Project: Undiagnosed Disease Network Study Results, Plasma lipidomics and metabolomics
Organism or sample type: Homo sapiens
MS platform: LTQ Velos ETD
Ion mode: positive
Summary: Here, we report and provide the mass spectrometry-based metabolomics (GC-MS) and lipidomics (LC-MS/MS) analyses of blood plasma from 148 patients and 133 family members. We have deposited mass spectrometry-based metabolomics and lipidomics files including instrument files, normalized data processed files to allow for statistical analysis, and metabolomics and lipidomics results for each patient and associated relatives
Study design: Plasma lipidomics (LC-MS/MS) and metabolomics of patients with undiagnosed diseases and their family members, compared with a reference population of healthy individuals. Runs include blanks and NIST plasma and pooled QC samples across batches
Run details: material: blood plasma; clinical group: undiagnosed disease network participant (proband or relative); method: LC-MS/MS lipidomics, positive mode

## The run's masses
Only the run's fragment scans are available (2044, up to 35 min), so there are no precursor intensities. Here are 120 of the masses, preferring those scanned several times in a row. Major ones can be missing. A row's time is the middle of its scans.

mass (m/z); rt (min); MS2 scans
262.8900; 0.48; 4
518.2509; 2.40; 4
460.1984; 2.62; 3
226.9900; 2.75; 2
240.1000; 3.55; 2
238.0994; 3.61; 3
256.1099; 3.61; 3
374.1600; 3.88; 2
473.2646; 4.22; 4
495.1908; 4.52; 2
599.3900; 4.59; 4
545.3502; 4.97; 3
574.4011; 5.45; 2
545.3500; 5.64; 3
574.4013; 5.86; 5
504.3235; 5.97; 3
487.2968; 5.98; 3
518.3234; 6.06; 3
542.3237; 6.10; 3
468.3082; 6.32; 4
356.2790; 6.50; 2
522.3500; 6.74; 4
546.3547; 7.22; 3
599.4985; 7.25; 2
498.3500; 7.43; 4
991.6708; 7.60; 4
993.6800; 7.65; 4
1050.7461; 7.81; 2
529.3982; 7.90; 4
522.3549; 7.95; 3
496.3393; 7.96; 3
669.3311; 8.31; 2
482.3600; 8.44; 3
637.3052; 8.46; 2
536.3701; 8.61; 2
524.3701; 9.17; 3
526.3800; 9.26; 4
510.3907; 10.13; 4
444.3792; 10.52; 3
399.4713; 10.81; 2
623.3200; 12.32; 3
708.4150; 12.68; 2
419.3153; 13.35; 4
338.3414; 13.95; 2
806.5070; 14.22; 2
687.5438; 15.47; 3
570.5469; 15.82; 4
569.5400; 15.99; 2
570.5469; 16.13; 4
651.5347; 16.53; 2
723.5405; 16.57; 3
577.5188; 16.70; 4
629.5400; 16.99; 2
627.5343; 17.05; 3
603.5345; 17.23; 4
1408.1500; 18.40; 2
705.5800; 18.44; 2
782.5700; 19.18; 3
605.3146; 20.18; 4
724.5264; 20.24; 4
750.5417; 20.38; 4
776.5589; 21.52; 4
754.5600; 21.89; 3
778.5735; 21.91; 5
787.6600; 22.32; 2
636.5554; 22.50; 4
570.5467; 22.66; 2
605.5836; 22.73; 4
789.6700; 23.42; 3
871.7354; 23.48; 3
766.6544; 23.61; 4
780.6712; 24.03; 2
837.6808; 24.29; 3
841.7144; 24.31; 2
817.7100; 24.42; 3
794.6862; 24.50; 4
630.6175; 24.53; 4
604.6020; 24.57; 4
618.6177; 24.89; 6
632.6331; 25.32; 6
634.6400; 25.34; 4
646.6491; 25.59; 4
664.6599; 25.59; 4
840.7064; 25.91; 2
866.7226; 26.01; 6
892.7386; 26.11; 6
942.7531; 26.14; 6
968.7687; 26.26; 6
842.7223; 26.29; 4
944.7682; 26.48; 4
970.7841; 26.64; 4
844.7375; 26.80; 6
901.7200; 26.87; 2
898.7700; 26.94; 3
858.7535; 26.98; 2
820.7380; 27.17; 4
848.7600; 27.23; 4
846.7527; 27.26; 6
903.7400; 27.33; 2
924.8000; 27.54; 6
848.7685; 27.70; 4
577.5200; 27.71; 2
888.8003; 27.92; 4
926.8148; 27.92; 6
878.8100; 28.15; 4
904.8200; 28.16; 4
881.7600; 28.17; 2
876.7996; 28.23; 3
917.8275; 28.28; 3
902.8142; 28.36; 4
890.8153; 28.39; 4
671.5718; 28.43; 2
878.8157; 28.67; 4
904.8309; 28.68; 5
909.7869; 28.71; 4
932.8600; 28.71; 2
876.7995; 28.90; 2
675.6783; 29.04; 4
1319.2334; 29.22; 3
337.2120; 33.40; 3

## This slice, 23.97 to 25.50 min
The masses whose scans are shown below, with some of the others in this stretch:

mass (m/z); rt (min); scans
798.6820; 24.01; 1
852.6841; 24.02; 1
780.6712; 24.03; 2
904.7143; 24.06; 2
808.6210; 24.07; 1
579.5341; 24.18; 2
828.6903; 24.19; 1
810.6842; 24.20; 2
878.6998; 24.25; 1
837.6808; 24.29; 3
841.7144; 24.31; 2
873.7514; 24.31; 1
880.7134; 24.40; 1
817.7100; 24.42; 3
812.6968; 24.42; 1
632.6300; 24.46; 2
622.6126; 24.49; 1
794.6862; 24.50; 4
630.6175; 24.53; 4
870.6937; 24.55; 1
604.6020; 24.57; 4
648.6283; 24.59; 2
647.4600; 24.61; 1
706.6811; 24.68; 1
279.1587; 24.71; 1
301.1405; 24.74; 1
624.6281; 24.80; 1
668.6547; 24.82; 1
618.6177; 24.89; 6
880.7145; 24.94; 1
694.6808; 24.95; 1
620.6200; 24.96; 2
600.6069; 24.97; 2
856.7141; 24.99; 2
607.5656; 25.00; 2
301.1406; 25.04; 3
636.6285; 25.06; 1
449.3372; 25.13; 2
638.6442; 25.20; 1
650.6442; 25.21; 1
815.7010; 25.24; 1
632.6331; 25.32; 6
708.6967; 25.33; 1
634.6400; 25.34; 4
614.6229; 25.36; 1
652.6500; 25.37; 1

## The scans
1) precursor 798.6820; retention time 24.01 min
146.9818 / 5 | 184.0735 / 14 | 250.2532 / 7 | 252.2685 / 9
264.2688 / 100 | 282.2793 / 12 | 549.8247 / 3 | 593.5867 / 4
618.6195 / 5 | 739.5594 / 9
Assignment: HexCer 18:1;O2/23:0, C47H91NO8, [M+H]+; hexosylceramide by its class-specific fragments.
Annotated peaks: 250.2532 C17H32N+; 252.2685 C17H34N+; 264.2688 C18H34N+; 282.2793 C18H36NO+; 618.6195 C41H80NO2+

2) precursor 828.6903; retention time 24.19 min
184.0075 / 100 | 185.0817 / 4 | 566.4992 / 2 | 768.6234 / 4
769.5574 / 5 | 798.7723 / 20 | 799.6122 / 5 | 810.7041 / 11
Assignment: Ion formula probably C48H94NO9+. Another ion of the same compound would help confirm this.

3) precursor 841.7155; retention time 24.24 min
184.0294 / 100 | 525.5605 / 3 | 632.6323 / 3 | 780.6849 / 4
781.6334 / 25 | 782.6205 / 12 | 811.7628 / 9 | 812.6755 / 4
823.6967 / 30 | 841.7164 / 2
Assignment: Probably SM 44:2;O2, C49H97N2O6P, as [M+H]+. This scan alone may not settle the call.
Annotated peaks: 184.0294 C8H9O3P+•; 781.6334 C46H88NO6P+•; 841.7164 C49H98N2O6P+ precursor

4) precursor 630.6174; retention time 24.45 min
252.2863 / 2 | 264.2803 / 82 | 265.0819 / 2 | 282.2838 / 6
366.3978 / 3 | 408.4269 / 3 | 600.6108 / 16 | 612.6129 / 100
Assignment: Ion formula probably C42H80NO2+. This scan alone may not settle the call.

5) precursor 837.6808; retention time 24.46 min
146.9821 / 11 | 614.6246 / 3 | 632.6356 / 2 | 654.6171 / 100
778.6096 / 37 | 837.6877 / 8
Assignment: Probably SM 42:1;O2, C47H95N2O6P, as [M+Na]+.
Annotated peaks: 146.9821 C2H5NaO4P+; 778.6096 C44H86NNaO6P+ (C3H9N lost); 837.6877 C47H95N2NaO6P+ precursor

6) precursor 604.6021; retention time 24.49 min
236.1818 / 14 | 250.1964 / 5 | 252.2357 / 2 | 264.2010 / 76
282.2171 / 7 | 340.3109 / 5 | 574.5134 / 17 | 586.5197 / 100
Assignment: The ion is C40H78NO2+. This scan alone may not settle the call. Some main peaks are unassigned, so the spectrum may be mixed.

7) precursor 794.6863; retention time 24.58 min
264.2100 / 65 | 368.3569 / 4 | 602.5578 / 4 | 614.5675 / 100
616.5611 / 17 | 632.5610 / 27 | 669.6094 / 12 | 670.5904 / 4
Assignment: The ion is C48H92NO7+. This scan alone may not settle the call.

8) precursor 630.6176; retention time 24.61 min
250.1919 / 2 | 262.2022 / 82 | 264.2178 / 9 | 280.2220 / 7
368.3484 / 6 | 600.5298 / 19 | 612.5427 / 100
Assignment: Ion formula probably C42H80NO2+. This scan alone may not settle the call. Some main peaks are unassigned, so the spectrum may be mixed.

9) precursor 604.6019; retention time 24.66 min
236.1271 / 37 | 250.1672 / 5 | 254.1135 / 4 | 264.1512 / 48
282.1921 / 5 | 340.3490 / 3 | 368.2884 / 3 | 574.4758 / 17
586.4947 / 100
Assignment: Ion formula probably C40H78NO2+. This scan alone may not settle the call. Some main peaks are unassigned, so the spectrum may be mixed.

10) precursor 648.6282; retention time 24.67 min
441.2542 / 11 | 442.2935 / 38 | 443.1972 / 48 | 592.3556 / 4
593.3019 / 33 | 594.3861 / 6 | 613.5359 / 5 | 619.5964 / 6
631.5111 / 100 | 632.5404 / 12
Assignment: Ion formula probably C42H82NO3+. This scan alone may not settle the call. Some main peaks are unassigned, so the spectrum may be mixed.

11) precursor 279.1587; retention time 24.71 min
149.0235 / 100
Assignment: Likely formula C16H22O4 ([M+H]+, ion C16H23O4+). Likely class: Benzene and substituted derivatives. This scan alone may not settle the call.
Annotated peaks: 149.0235 C8H5O3+
Structure candidates for C16H22O4 [M+H]+, most likely first: Dibutyl phthalate, CCCCOC(=O)c1ccccc1C(=O)OCCCC: 0.25; Diisobutyl phthalate, CC(C)COC(=O)c1ccccc1C(=O)OCC(C)C: 0.07; Octyl hydrogen phthalate, CCCCCCCCOC(=O)c1ccccc1C(=O)O: 0.06; something else: 0.62

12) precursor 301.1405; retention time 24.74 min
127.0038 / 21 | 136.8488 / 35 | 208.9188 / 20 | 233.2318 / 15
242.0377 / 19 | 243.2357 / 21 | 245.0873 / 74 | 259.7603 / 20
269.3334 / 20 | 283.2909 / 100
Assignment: The ion is C16H22NaO4+. Another ion of the same compound would help confirm this. Some main peaks are unassigned, so the spectrum may be mixed.

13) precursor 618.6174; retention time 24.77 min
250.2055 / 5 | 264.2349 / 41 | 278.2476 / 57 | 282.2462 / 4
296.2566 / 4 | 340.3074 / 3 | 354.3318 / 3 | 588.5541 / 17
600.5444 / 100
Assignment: The ion is C41H80NO2+. This scan alone may not settle the call. Some main peaks are unassigned, so the spectrum may be mixed.

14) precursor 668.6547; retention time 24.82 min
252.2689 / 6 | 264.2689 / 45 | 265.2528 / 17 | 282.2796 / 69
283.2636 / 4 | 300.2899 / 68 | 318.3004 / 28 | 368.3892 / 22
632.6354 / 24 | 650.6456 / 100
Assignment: Probably Cer 42:0;O3, C42H85NO4, as [M+H]+.
Annotated peaks: 252.2689 C17H34N+; 264.2689 C18H34N+; 265.2528 C18H33O+; 282.2796 C18H36NO+; 283.2636 C18H35O2+; 300.2899 C18H38NO2+; 318.3004 C18H40NO3+; 368.3892 C24H50NO+; 632.6354 C42H82NO2+ (2 H2O lost); 650.6456 C42H84NO3+ (H2O lost)

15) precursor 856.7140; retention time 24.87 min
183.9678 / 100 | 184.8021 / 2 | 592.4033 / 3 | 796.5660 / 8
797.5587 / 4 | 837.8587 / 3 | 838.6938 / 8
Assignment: Ion formula probably C50H99NO7P+. This scan alone may not settle the call. Some main peaks are unassigned, so the spectrum may be mixed.

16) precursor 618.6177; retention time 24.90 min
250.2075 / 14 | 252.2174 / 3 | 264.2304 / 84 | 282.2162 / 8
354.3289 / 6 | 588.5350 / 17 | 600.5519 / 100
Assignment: The ion is C41H80NO2+. This scan alone may not settle the call. Some main peaks are unassigned, so the spectrum may be mixed.

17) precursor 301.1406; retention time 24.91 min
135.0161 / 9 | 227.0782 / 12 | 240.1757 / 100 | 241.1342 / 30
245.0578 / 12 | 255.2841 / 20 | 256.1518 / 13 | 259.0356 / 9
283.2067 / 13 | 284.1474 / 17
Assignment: The ion is C16H22NaO4+. Another ion of the same compound would help confirm this. Some main peaks are unassigned, so the spectrum may be mixed.

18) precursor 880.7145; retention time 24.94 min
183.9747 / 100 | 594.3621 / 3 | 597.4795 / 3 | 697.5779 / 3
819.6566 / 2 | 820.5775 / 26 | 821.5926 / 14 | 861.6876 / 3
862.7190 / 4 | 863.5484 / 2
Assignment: Ion formula probably C52H99NO7P+. This scan alone may not settle the call. Some main peaks are unassigned, so the spectrum may be mixed.

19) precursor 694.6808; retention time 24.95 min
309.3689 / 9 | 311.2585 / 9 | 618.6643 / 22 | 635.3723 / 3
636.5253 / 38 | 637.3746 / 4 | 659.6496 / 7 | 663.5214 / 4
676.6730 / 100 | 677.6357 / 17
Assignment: Ion formula probably C43H88N3O3+.
Annotated peaks: 311.2585 C19H35O3+; 676.6730 C43H86N3O2+ (H2O lost)
Structure candidates for C43H87N3O3 [M+H]+, most likely first: CCCCCCCCCCCCCCCCCC(=O)NCCN(CCCO)CCNC(=O)CCCCCCCCCCCCCCCCC: 0.18; something else: 0.82

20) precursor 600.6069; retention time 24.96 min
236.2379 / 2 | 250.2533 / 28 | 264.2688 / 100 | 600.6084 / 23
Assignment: Ion formula probably C41H78NO+. Another ion of the same compound would help confirm this.
Annotated peaks: 250.2533 C17H32N+; 264.2688 C18H34N+; 600.6084 C41H78NO+ precursor

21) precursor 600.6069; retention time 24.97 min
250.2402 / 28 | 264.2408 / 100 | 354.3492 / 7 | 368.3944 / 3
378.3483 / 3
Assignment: Ion formula probably C41H78NO+. This scan alone may not settle the call. Some main peaks are unassigned, so the spectrum may be mixed.

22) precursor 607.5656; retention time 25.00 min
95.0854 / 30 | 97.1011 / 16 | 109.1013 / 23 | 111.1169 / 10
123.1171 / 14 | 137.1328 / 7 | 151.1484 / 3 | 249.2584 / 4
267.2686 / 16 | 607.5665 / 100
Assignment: The ion is C39H75O4+. Likely class: Glycerolipids.
Annotated peaks: 95.0854 C7H11+; 97.1011 C7H13+; 109.1013 C8H13+; 111.1169 C8H15+; 123.1171 C9H15+; 137.1328 C10H17+; 151.1484 C11H19+; 249.2584 C18H33+; 267.2686 C18H35O+; 607.5665 C39H75O4+ precursor

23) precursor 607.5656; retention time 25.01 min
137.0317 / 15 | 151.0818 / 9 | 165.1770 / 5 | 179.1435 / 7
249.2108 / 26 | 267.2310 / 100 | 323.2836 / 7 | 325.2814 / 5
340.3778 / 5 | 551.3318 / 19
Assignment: The ion is C39H75O4+. This scan alone may not settle the call.

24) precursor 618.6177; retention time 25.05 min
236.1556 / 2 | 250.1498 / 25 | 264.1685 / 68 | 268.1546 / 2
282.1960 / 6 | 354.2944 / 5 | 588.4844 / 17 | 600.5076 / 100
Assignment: The ion is C41H80NO2+. This scan alone may not settle the call. Some main peaks are unassigned, so the spectrum may be mixed.

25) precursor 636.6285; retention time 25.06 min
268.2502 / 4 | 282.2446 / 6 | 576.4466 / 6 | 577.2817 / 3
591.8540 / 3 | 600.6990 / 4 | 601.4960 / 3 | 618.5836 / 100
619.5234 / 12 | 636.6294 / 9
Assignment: Ion formula probably C41H82NO3+. This scan alone may not settle the call. Some main peaks are unassigned, so the spectrum may be mixed.

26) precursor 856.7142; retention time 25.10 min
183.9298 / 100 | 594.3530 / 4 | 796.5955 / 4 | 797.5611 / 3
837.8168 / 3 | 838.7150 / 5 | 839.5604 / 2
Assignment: Ion formula probably C50H99NO7P+. This scan alone may not settle the call. Some main peaks are unassigned, so the spectrum may be mixed.

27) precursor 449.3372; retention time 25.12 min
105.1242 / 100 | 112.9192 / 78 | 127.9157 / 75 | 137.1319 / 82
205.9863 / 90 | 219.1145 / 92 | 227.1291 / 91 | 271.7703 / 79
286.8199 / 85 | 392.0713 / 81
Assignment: Ion formula probably C26H45N2O4+. This scan alone may not settle the call.

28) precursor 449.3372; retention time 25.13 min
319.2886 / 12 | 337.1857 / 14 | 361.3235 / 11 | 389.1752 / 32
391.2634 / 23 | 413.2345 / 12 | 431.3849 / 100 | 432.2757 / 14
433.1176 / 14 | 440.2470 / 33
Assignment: Ion formula probably C26H45N2O4+. This scan alone may not settle the call. Some main peaks are unassigned, so the spectrum may be mixed.

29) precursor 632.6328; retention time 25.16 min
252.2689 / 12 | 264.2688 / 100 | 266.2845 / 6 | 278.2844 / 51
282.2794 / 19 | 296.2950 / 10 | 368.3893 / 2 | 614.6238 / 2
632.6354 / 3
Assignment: The ion is C42H82NO2+. Likely class: Sphingolipids.
Annotated peaks: 252.2689 C17H34N+; 264.2688 C18H34N+; 266.2845 C18H36N+; 278.2844 C19H36N+; 282.2794 C18H36NO+; 296.2950 C19H38NO+; 632.6354 C42H82NO2+ precursor

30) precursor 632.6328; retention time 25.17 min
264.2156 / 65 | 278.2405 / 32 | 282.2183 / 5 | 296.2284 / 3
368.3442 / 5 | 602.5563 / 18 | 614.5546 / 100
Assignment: The ion is C42H82NO2+. This scan alone may not settle the call. Some main peaks are unassigned, so the spectrum may be mixed.

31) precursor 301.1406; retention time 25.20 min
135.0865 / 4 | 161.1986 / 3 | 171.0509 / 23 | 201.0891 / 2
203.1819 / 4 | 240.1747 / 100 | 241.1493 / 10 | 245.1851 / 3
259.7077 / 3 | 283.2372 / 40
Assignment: The ion is C16H22NaO4+. Another ion of the same compound would help confirm this. Some main peaks are unassigned, so the spectrum may be mixed.

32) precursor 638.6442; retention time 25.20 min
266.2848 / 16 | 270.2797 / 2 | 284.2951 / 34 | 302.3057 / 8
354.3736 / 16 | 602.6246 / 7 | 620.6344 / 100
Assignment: Probably Cer 41:0;O2, C41H83NO3, as [M+H]+.
Annotated peaks: 266.2848 C18H36N+; 284.2951 C18H38NO+; 302.3057 C18H40NO2+; 354.3736 C23H48NO+; 602.6246 C41H80NO+ (2 H2O lost); 620.6344 C41H82NO2+ (H2O lost)

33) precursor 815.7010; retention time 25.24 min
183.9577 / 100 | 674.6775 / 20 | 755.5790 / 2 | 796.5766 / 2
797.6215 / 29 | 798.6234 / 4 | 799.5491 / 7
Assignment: The ion is C47H96N2O6P+. Some main peaks are unassigned, so the spectrum may be mixed.

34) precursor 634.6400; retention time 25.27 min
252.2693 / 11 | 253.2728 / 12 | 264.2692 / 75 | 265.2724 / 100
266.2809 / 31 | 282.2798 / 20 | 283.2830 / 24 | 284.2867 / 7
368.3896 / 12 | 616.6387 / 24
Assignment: Ion formula probably C42H82NO2+. The selected precursor is its M+2 isotope peak.

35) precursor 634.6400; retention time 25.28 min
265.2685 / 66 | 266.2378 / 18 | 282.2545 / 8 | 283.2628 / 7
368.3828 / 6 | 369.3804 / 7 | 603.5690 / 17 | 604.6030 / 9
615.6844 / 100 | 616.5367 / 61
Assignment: Ion formula probably C42H82NO2+. The selected precursor is its M+2 isotope peak.

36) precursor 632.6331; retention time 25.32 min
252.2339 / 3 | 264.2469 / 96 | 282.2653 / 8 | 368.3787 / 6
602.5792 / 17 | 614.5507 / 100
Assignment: Ion formula probably C42H82NO2+. This scan alone may not settle the call. Some main peaks are unassigned, so the spectrum may be mixed.

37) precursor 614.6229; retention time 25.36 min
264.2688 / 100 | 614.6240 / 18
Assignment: Probably Cer 42:1;O2, C42H83NO3, as [M+H-2H2O]+.
Annotated peaks: 264.2688 C18H34N+; 614.6240 C42H80NO+ precursor

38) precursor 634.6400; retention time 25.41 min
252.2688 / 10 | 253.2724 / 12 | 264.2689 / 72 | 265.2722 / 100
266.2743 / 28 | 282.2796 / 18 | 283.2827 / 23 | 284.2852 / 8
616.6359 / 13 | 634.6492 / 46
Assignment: Ion formula probably C42H82NO2+. The selected precursor is its M+2 isotope peak.

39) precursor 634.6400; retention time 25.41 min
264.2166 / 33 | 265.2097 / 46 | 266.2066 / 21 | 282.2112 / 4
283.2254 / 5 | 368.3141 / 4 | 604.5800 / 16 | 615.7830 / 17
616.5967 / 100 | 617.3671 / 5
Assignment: Ion formula probably C42H82NO2+. The selected precursor is its M+2 isotope peak.

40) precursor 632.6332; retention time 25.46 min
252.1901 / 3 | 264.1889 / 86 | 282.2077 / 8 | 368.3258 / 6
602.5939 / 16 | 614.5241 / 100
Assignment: The ion is C42H82NO2+. This scan alone may not settle the call.

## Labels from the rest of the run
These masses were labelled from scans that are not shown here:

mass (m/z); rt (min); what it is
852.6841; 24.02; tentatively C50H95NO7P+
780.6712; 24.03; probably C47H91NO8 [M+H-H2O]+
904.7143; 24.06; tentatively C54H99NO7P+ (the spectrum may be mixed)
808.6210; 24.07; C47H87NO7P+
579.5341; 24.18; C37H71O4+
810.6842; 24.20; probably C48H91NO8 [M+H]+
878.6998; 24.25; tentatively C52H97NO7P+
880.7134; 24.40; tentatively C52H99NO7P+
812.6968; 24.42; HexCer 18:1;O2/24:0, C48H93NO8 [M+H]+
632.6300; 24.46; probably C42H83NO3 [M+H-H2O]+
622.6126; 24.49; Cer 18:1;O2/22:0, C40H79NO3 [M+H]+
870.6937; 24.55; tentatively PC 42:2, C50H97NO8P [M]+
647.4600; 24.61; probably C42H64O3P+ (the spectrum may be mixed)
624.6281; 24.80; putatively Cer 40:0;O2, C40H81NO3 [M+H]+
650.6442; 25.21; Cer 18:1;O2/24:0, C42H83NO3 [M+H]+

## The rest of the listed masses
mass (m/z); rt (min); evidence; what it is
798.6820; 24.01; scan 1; HexCer 18:1;O2/23:0, C47H91NO8 [M+H]+
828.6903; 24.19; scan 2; tentatively C48H94NO9+
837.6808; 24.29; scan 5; likely SM 42:1;O2, C47H95N2O6P [M+Na]+
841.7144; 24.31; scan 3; likely SM 44:2;O2, C49H97N2O6P [M+H]+
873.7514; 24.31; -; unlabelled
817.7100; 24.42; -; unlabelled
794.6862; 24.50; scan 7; probably C48H92NO7+
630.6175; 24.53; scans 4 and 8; tentatively C42H80NO2+
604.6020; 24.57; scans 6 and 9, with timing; probably [M+H-H2O]+ of the molecule that gives 622.6126 (Cer 18:1;O2/22:0)
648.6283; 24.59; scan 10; tentatively C42H82NO3+ (the spectrum may be mixed)
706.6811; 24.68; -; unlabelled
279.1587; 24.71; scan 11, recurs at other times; probably C16H22O4 [M+H]+ (perhaps background, or a peak's tail)
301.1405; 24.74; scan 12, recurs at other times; probably C16H22NaO4+ (the spectrum may be mixed) (perhaps background, or a peak's tail)
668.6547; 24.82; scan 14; likely Cer 42:0;O3, C42H85NO4 [M+H]+
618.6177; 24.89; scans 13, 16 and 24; probably C41H80NO2+ (the spectrum may be mixed)
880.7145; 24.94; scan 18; tentatively C52H99NO7P+ (the spectrum may be mixed)
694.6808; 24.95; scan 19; tentatively C43H88N3O3+
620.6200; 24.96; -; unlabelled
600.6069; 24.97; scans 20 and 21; tentatively C41H78NO+
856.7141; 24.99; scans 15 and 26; tentatively C50H99NO7P+ (the spectrum may be mixed)
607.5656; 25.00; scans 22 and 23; C39H75O4+
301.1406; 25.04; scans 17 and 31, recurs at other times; probably C16H22NaO4+ (the spectrum may be mixed) (perhaps background, or a peak's tail)
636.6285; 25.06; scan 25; tentatively C41H82NO3+ (the spectrum may be mixed)
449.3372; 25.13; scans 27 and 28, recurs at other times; tentatively C26H45N2O4+ (perhaps background, or a peak's tail)
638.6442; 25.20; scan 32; likely Cer 41:0;O2, C41H83NO3 [M+H]+
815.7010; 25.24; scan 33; probably C47H96N2O6P+ (the spectrum may be mixed)
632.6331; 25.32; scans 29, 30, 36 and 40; C42H82NO2+
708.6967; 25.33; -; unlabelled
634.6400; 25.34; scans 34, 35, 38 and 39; perhaps an isotope peak of C42H82NO2+
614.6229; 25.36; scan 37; likely Cer 42:1;O2, C42H83NO3 [M+H-2H2O]+
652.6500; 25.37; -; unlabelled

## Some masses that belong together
- At 24.49 min, 2 masses probably come from one molecule, Cer 18:1;O2/22:0 (C40H79NO3): 622.6126 [M+H]+ and 604.6020 [M+H-H2O]+.